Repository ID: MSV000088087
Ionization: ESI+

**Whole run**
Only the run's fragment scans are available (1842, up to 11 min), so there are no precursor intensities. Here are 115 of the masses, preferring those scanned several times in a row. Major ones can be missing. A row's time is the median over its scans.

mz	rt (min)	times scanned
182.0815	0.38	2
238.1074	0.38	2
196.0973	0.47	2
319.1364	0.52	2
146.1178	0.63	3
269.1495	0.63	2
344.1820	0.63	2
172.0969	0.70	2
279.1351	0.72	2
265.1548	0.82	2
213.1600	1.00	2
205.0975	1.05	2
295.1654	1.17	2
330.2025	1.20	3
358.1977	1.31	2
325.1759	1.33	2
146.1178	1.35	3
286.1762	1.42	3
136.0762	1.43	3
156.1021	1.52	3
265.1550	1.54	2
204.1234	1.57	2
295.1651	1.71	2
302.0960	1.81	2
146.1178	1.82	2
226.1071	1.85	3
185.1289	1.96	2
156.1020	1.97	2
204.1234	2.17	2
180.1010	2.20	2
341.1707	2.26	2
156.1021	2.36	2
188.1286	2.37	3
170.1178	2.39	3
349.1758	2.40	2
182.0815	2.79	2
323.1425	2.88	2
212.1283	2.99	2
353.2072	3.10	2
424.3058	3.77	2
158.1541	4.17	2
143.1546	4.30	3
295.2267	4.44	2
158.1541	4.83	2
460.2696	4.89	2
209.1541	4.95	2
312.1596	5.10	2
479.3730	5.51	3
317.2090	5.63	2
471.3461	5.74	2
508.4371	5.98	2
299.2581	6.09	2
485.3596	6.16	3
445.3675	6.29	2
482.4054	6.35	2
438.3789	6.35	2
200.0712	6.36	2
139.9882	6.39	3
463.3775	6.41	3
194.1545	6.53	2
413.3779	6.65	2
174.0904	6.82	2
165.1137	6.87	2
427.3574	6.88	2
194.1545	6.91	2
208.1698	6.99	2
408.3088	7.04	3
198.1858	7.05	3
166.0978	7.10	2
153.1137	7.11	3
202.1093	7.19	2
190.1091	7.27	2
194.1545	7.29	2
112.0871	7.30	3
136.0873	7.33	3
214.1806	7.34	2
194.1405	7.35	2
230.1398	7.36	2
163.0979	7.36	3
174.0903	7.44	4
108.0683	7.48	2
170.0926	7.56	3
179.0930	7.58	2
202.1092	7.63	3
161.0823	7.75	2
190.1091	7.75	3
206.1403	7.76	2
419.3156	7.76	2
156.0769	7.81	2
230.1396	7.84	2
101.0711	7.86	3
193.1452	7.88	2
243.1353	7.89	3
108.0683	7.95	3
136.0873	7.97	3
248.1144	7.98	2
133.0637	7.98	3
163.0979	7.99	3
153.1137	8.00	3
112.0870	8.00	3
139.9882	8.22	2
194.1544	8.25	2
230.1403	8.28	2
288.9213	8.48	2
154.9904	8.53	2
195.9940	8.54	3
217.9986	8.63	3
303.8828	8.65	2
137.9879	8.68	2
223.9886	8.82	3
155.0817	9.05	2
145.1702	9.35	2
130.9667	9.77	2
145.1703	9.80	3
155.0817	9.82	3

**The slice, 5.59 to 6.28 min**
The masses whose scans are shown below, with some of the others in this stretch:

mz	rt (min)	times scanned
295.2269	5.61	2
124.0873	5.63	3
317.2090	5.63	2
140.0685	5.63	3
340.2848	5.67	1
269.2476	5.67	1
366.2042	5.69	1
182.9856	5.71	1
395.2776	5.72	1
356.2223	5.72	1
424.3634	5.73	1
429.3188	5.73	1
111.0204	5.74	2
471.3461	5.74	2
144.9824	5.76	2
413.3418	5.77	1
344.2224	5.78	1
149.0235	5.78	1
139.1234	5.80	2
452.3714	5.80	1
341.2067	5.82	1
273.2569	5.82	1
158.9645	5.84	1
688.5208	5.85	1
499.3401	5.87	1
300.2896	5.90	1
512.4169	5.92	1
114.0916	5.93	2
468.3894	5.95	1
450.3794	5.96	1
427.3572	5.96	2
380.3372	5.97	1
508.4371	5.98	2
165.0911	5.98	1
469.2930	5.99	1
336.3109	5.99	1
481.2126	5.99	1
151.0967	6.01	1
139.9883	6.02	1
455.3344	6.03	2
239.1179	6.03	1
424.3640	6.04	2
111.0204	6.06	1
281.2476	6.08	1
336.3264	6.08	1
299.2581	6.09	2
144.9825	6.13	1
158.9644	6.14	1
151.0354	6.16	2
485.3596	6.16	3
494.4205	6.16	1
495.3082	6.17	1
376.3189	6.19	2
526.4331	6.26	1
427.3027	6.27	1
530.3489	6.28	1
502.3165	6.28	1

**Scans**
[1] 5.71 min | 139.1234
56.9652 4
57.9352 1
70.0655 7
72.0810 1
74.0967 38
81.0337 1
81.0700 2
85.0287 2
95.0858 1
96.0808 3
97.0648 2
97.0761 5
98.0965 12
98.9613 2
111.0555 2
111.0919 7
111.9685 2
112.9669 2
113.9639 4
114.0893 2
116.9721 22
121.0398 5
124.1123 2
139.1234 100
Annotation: Ion formula probably C8H15N2+. This scan alone may not settle the call. Confidence 0.72.
Assigned peaks: 70.0655: C4H8N+ (loss of C4H7N) | 74.0967: C4H12N+ (loss of C4H3N) | 96.0808: C6H10N+ (loss of C2H5N) | 97.0761: C5H9N2+ (loss of C3H6) | 98.0965: C6H12N+ (loss of C2H3N) | 111.0919: C6H11N2+ (loss of C2H4) | 139.1234: C8H15N2+ (precursor)

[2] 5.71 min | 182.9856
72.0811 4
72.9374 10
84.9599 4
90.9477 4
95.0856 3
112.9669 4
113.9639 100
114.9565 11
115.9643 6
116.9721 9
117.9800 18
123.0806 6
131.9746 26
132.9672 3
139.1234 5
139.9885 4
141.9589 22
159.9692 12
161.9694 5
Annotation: Likely inorganic or metal-containing ion. Confidence 0.80.

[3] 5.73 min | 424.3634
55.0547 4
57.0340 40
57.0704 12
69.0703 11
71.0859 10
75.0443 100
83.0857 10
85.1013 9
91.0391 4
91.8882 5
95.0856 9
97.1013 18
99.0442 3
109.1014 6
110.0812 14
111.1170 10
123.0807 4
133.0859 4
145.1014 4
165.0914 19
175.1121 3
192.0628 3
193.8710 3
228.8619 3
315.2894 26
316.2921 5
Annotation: Likely formula C22H46O6 ([M+NH4]+, ion C22H50NO6+). Confidence 0.76.
Ranked candidates for C22H46O6 [M+NH4]+: 3-[16-(2,3-dihydroxypropoxy)hexadecoxy]propane-1,2-diol, OCC(O)COCCCCCCCCCCCCCCCCOCC(O)CO 0.26 | something else 0.74
Assigned peaks: 57.0340: C3H5O+ | 57.0704: C4H9+ | 69.0703: C5H9+ | 71.0859: C5H11+ | 75.0443: C3H7O2+ | 83.0857: C6H11+ | 85.1013: C6H13+ | 95.0856: C7H11+ | 97.1013: C7H13+ | 109.1014: C8H13+ | 111.1170: C8H15+ | 123.0807: C8H11O+ | 165.0914: C10H13O2+ | 315.2894: C19H39O3+

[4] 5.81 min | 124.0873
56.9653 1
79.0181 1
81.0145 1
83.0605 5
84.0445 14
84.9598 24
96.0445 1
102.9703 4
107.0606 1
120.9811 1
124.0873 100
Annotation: Ion formula probably C6H10N3+. The call may need more than this one scan.

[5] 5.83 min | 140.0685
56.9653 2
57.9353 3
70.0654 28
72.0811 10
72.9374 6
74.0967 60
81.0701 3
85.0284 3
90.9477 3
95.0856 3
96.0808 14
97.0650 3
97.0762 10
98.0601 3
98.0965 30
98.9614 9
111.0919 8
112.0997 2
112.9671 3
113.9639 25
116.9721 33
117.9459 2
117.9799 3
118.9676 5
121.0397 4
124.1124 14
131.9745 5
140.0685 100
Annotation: Fragments with one fitting formula: 72.0811 C4H10N+, 70.0654 C4H8N+. Possible markers: 70.0654 (proline immonium).

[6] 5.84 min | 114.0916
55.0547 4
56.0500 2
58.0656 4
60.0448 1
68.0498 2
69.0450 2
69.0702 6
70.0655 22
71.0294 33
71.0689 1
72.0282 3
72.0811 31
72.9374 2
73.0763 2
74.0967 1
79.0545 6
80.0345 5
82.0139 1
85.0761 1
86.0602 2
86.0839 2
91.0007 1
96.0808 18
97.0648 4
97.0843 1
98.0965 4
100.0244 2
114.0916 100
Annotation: Likely formula C6H11NO ([M+H]+, ion C6H12NO+). Confidence 0.86.
Ranked candidates for C6H11NO [M+H]+: 3-iminohexan-2-one, CCCC(=N)C(C)=O 0.08 | 2-Acetylpyrrolidine, CC(=O)C1CCCN1 0.05 | 5-iminohexan-2-one, CC(=N)CCC(C)=O 0.03 | something else 0.84
Assigned peaks: 55.0547: C4H7+ (loss of C2H5NO) | 56.0500: C3H6N+ (loss of C3H6O) | 58.0656: C3H8N+ (loss of C3H4O) | 68.0498: C4H6N+ (loss of C2H6O) | 69.0702: C5H9+ (loss of CH3NO) | 70.0655: C4H8N+ (loss of C2H4O) | 72.0811: C4H10N+ (loss of C2H2O) | 79.0545: C6H7+ (loss of H2O + NH3) | 86.0602: C4H8NO+ (loss of C2H4) | 96.0808: C6H10N+ (loss of H2O) | 97.0648: C6H9O+ (loss of NH3) | 114.0916: C6H12NO+ (precursor)

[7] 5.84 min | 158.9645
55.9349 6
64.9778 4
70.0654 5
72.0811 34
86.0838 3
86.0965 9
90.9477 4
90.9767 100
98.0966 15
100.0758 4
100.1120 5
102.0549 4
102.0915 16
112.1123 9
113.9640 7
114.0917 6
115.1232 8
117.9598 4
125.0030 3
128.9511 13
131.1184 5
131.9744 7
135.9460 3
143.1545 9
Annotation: Likely salt cluster ion. This scan alone may not settle the call. Confidence 0.65.

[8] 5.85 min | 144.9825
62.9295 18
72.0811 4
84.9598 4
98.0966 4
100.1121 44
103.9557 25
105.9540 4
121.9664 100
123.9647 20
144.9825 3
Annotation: Likely inorganic or metal-containing ion. Confidence 0.80.

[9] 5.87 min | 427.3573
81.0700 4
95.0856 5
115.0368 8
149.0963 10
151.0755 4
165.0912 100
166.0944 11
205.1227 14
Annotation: Likely formula C29H46O2 ([M+H]+, ion C29H47O2+). Confidence 0.71. Likely class: Prenol lipids.
Ranked candidates for C29H46O2 [M+H]+: CC(C)=CCCC(C)=CCCC(C)CCCC1(C)CCc2c(C)c(O)c(C)c(C)c2O1 0.46 | CC(C)=CCCC(C)=CCCC(C)=CCCC(C)CCc1c(C)c(O)c(C)c(C)c1O 0.06 | something else 0.48
Assigned peaks: 81.0700: C6H9+ | 95.0856: C7H11+ | 149.0963: C10H13O+ | 165.0912: C10H13O2+ | 205.1227: C13H17O2+

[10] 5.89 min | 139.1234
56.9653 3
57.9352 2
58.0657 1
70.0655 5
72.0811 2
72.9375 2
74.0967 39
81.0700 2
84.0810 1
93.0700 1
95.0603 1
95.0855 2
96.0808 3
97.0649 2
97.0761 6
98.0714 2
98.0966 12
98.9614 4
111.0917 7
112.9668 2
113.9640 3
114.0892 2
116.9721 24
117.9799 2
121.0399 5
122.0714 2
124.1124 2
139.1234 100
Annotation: Ion formula probably C8H15N2+. This scan alone may not settle the call. Confidence 0.72.
Assigned peaks: 70.0655: C4H8N+ (loss of C4H7N) | 72.0811: C4H10N+ (loss of C4H5N) | 74.0967: C4H12N+ (loss of C4H3N) | 81.0700: C6H9+ (loss of C2H6N2) | 96.0808: C6H10N+ (loss of C2H5N) | 97.0761: C5H9N2+ (loss of C3H6) | 98.0966: C6H12N+ (loss of C2H3N) | 111.0917: C6H11N2+ (loss of C2H4) | 139.1234: C8H15N2+ (precursor)

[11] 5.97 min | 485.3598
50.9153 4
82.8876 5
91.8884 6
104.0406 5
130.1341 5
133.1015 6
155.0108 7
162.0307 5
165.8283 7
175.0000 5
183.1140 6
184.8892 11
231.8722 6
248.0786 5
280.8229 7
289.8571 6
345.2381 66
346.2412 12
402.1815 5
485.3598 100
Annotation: The ion is C29H50NaO4+. Another ion of the same compound would help confirm this.

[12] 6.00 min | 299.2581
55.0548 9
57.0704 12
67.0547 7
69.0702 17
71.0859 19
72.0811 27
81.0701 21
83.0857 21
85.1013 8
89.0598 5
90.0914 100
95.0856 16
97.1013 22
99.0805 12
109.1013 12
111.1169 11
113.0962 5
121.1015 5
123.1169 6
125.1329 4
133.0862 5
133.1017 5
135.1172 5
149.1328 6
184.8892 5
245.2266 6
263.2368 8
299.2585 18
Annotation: The ion is C18H35O3+. Confidence 1.00.
Assigned peaks: 55.0548: C4H7+ | 57.0704: C4H9+ | 67.0547: C5H7+ | 69.0702: C5H9+ | 71.0859: C5H11+ | 81.0701: C6H9+ | 83.0857: C6H11+ | 85.1013: C6H13+ | 95.0856: C7H11+ | 97.1013: C7H13+ | 99.0805: C6H11O+ | 109.1013: C8H13+ | 111.1169: C8H15+ | 113.0962: C7H13O+ | 121.1015: C9H13+ | 123.1169: C9H15+ | 125.1329: C9H17+ | 133.1017: C10H13+ | 135.1172: C10H15+ | 149.1328: C11H17+ | 245.2266: C18H29+ (loss of 3 H2O) | 263.2368: C18H31O+ (loss of 2 H2O) | 299.2585: C18H35O3+ (precursor)

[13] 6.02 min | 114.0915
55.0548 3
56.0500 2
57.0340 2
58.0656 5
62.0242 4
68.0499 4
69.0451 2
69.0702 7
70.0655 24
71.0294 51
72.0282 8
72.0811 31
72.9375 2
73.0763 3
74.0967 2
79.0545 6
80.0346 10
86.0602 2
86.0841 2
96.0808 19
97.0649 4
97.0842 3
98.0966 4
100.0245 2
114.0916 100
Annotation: The ion is C6H12NO+. Confidence 1.00.
Assigned peaks: 55.0548: C4H7+ (loss of C2H5NO) | 57.0340: C3H5O+ (loss of C3H7N) | 58.0656: C3H8N+ (loss of C3H4O) | 68.0499: C4H6N+ (loss of C2H6O) | 69.0702: C5H9+ (loss of CH3NO) | 70.0655: C4H8N+ (loss of C2H4O) | 72.0811: C4H10N+ (loss of C2H2O) | 79.0545: C6H7+ (loss of H2O + NH3) | 86.0602: C4H8NO+ (loss of C2H4) | 96.0808: C6H10N+ (loss of H2O) | 97.0649: C6H9O+ (loss of NH3) | 114.0916: C6H12NO+ (precursor)

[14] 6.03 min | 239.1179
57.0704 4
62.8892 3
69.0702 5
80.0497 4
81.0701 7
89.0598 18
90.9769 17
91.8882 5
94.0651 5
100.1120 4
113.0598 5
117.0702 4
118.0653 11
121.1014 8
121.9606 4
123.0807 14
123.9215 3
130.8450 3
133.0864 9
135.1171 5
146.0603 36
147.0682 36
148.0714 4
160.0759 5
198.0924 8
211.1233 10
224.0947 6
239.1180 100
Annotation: Likely formula C15H14N2O ([M+H]+, ion C15H15N2O+). This scan alone may not settle the call. Confidence 0.75.
Assigned peaks: 57.0704: C4H9+ | 69.0702: C5H9+ | 80.0497: C5H6N+ | 81.0701: C6H9+ | 94.0651: C6H8N+ | 117.0702: C9H9+ | 118.0653: C8H8N+ | 123.0807: C8H11O+ | 146.0603: C9H8NO+ (loss of C6H7N) | 147.0682: C9H9NO+• | 160.0759: C10H10NO+ (loss of C5H5N) | 198.0924: C13H12NO+ (loss of C2H3N) | 211.1233: C14H15N2+ (loss of CO) | 224.0947: C14H12N2O+• | 239.1180: C15H15N2O+ (precursor)

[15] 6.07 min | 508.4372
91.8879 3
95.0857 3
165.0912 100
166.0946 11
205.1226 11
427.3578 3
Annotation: Ion formula probably C31H58NO4+. This scan alone may not settle the call. Confidence 0.76.
Assigned peaks: 165.0912: C10H13O2+ | 205.1226: C13H17O2+

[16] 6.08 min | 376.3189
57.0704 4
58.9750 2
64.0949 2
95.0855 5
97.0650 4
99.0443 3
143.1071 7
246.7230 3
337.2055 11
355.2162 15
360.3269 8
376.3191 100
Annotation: Fragments with one fitting formula: 143.1071 C8H15O2+, 99.0443 C5H7O2+, 97.0650 C6H9O+, 95.0855 C7H11+, 57.0704 C4H9+.

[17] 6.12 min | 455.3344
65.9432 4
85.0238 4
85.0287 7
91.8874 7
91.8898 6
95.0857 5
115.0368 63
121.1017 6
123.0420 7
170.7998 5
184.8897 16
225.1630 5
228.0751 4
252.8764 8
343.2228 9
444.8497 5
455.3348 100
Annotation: Ion formula probably C24H48NaO6+. Confidence 0.67.
Assigned peaks: 85.0287: C4H5O2+ | 95.0857: C7H11+ | 115.0368: C3H8NaO3+ | 121.1017: C9H13+ | 123.0420: C5H8NaO2+ | 455.3348: C24H48NaO6+ (precursor)

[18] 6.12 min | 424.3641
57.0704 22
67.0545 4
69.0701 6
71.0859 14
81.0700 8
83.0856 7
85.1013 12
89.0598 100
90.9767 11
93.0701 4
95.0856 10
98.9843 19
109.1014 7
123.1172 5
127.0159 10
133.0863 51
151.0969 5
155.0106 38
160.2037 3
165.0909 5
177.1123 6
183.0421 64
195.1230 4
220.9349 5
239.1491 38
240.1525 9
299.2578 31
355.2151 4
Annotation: Tentatively Laureth-5, CCCCCCCCCCCCOCCOCCOCCOCCOCCO or a related isomer (C22H46O6, [M+NH4]+). Confidence 0.59.
Assigned peaks: 57.0704: C4H9+ | 69.0701: C5H9+ | 71.0859: C5H11+ | 81.0700: C6H9+ | 83.0856: C6H11+ | 85.1013: C6H13+ | 95.0856: C7H11+ | 109.1014: C8H13+ | 123.1172: C9H15+ | 151.0969: C6H15O4+ | 165.0909: C10H13O2+ | 195.1230: C8H19O5+ | 239.1491: C10H23O6+

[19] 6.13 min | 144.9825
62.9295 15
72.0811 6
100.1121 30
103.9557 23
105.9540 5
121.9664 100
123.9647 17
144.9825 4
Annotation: Likely inorganic or metal-containing ion. Confidence 0.80.

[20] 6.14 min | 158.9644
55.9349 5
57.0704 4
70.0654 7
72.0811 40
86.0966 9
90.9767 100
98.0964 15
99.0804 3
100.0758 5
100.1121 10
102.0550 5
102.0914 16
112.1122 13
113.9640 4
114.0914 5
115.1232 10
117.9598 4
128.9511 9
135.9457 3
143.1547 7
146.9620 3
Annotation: Not annotated.

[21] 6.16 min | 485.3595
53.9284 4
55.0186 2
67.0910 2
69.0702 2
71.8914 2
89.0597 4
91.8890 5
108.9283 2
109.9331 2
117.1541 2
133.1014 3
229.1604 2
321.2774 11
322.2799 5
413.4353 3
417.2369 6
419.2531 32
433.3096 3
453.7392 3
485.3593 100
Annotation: Ion formula probably C29H50NaO4+. Another ion of the same compound would help confirm this.

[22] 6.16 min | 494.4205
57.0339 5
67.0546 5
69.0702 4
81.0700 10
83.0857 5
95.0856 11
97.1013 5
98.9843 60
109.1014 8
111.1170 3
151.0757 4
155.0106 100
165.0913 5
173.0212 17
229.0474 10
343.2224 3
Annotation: Fragments with one fitting formula: 109.1014 C8H13+, 97.1013 C7H13+, 95.0856 C7H11+, 81.0700 C6H9+, 67.0546 C5H7+.

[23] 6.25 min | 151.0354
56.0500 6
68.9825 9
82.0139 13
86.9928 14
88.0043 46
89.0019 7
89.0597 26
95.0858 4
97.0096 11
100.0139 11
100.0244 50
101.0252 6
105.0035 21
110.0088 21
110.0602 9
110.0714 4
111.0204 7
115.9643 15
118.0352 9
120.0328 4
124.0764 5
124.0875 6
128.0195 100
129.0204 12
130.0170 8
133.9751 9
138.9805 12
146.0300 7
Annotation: Probably not a sample metabolite as such: magnesium adduct ion, MgC5H7N2O2+. This scan alone may not settle the call. Confidence 0.80.

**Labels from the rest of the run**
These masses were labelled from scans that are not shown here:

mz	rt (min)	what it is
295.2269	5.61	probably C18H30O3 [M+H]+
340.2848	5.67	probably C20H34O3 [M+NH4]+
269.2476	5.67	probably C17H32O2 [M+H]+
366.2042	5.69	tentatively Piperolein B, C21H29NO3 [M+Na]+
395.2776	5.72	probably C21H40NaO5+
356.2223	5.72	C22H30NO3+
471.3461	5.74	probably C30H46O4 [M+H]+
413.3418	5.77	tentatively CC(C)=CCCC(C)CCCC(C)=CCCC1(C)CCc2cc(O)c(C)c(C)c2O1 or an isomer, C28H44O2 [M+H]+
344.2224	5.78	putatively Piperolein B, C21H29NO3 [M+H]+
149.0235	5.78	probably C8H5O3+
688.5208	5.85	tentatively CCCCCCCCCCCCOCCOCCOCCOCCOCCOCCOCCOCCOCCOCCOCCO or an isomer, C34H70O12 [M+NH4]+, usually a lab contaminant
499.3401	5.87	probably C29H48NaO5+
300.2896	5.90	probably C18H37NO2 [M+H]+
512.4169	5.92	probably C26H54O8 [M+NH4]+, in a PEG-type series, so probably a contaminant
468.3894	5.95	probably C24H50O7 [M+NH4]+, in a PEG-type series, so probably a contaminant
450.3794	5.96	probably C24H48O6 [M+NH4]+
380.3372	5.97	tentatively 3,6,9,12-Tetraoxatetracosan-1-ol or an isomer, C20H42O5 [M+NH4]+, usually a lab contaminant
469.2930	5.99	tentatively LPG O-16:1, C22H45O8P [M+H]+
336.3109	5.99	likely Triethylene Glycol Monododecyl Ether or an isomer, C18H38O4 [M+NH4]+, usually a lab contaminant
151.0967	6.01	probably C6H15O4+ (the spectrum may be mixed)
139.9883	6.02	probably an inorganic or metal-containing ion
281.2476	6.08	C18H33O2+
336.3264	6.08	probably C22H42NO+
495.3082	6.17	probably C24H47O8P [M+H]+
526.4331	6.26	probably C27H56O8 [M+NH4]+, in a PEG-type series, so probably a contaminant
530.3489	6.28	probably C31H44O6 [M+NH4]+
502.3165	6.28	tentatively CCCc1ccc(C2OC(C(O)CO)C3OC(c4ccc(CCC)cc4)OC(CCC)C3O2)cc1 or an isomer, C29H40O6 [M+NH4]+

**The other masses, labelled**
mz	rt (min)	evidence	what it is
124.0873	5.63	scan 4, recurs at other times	tentatively C6H10N3+ (perhaps background, or a peak's tail)
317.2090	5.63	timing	probably [M+Na]+ of the molecule that gives 295.2269 (C18H30O3)
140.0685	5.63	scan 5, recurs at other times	no label (perhaps background, or a peak's tail)
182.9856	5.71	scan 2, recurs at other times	probably an inorganic or metal-containing ion (perhaps background, or a peak's tail)
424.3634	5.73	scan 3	probably C22H46O6 [M+NH4]+, in a PEG-type series, so probably a contaminant
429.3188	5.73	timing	probably [M+Na]+ of the molecule that gives 424.3634 (C22H46O6), in a PEG-type series, so probably a contaminant
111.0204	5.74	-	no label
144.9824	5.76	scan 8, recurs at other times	probably an inorganic or metal-containing ion (perhaps background, or a peak's tail)
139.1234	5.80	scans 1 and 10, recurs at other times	tentatively C8H15N2+ (perhaps background, or a peak's tail)
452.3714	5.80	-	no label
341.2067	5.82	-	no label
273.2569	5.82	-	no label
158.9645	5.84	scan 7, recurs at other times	probably a salt cluster ion (perhaps background, or a peak's tail)
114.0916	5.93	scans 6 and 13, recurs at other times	probably C6H11NO [M+H]+ (perhaps background, or a peak's tail)
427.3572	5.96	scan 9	probably C29H46O2 [M+H]+
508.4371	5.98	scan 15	tentatively C31H58NO4+
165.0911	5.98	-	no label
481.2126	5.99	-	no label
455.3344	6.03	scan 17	tentatively C24H48NaO6+
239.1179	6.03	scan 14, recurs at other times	probably C15H14N2O [M+H]+ (perhaps background, or a peak's tail)
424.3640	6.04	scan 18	tentatively Laureth-5 or an isomer, C22H46O6 [M+NH4]+, usually a lab contaminant
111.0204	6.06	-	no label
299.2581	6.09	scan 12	C18H35O3+
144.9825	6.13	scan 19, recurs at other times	probably an inorganic or metal-containing ion (perhaps background, or a peak's tail)
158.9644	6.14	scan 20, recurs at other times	no label (perhaps background, or a peak's tail)
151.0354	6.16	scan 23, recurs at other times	probably a magnesium adduct ion (perhaps background, or a peak's tail)
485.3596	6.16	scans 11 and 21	probably C29H50NaO4+
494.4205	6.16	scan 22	no label
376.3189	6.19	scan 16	no label
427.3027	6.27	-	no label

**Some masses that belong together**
- At 5.61 min, 2 masses probably come from one molecule, C18H30O3: 295.2269 [M+H]+ and 317.2090 [M+Na]+.
- At 5.73 min, 2 masses probably come from one molecule, C22H46O6, in a PEG-type series, so probably a contaminant: 424.3634 [M+NH4]+ and 429.3188 [M+Na]+.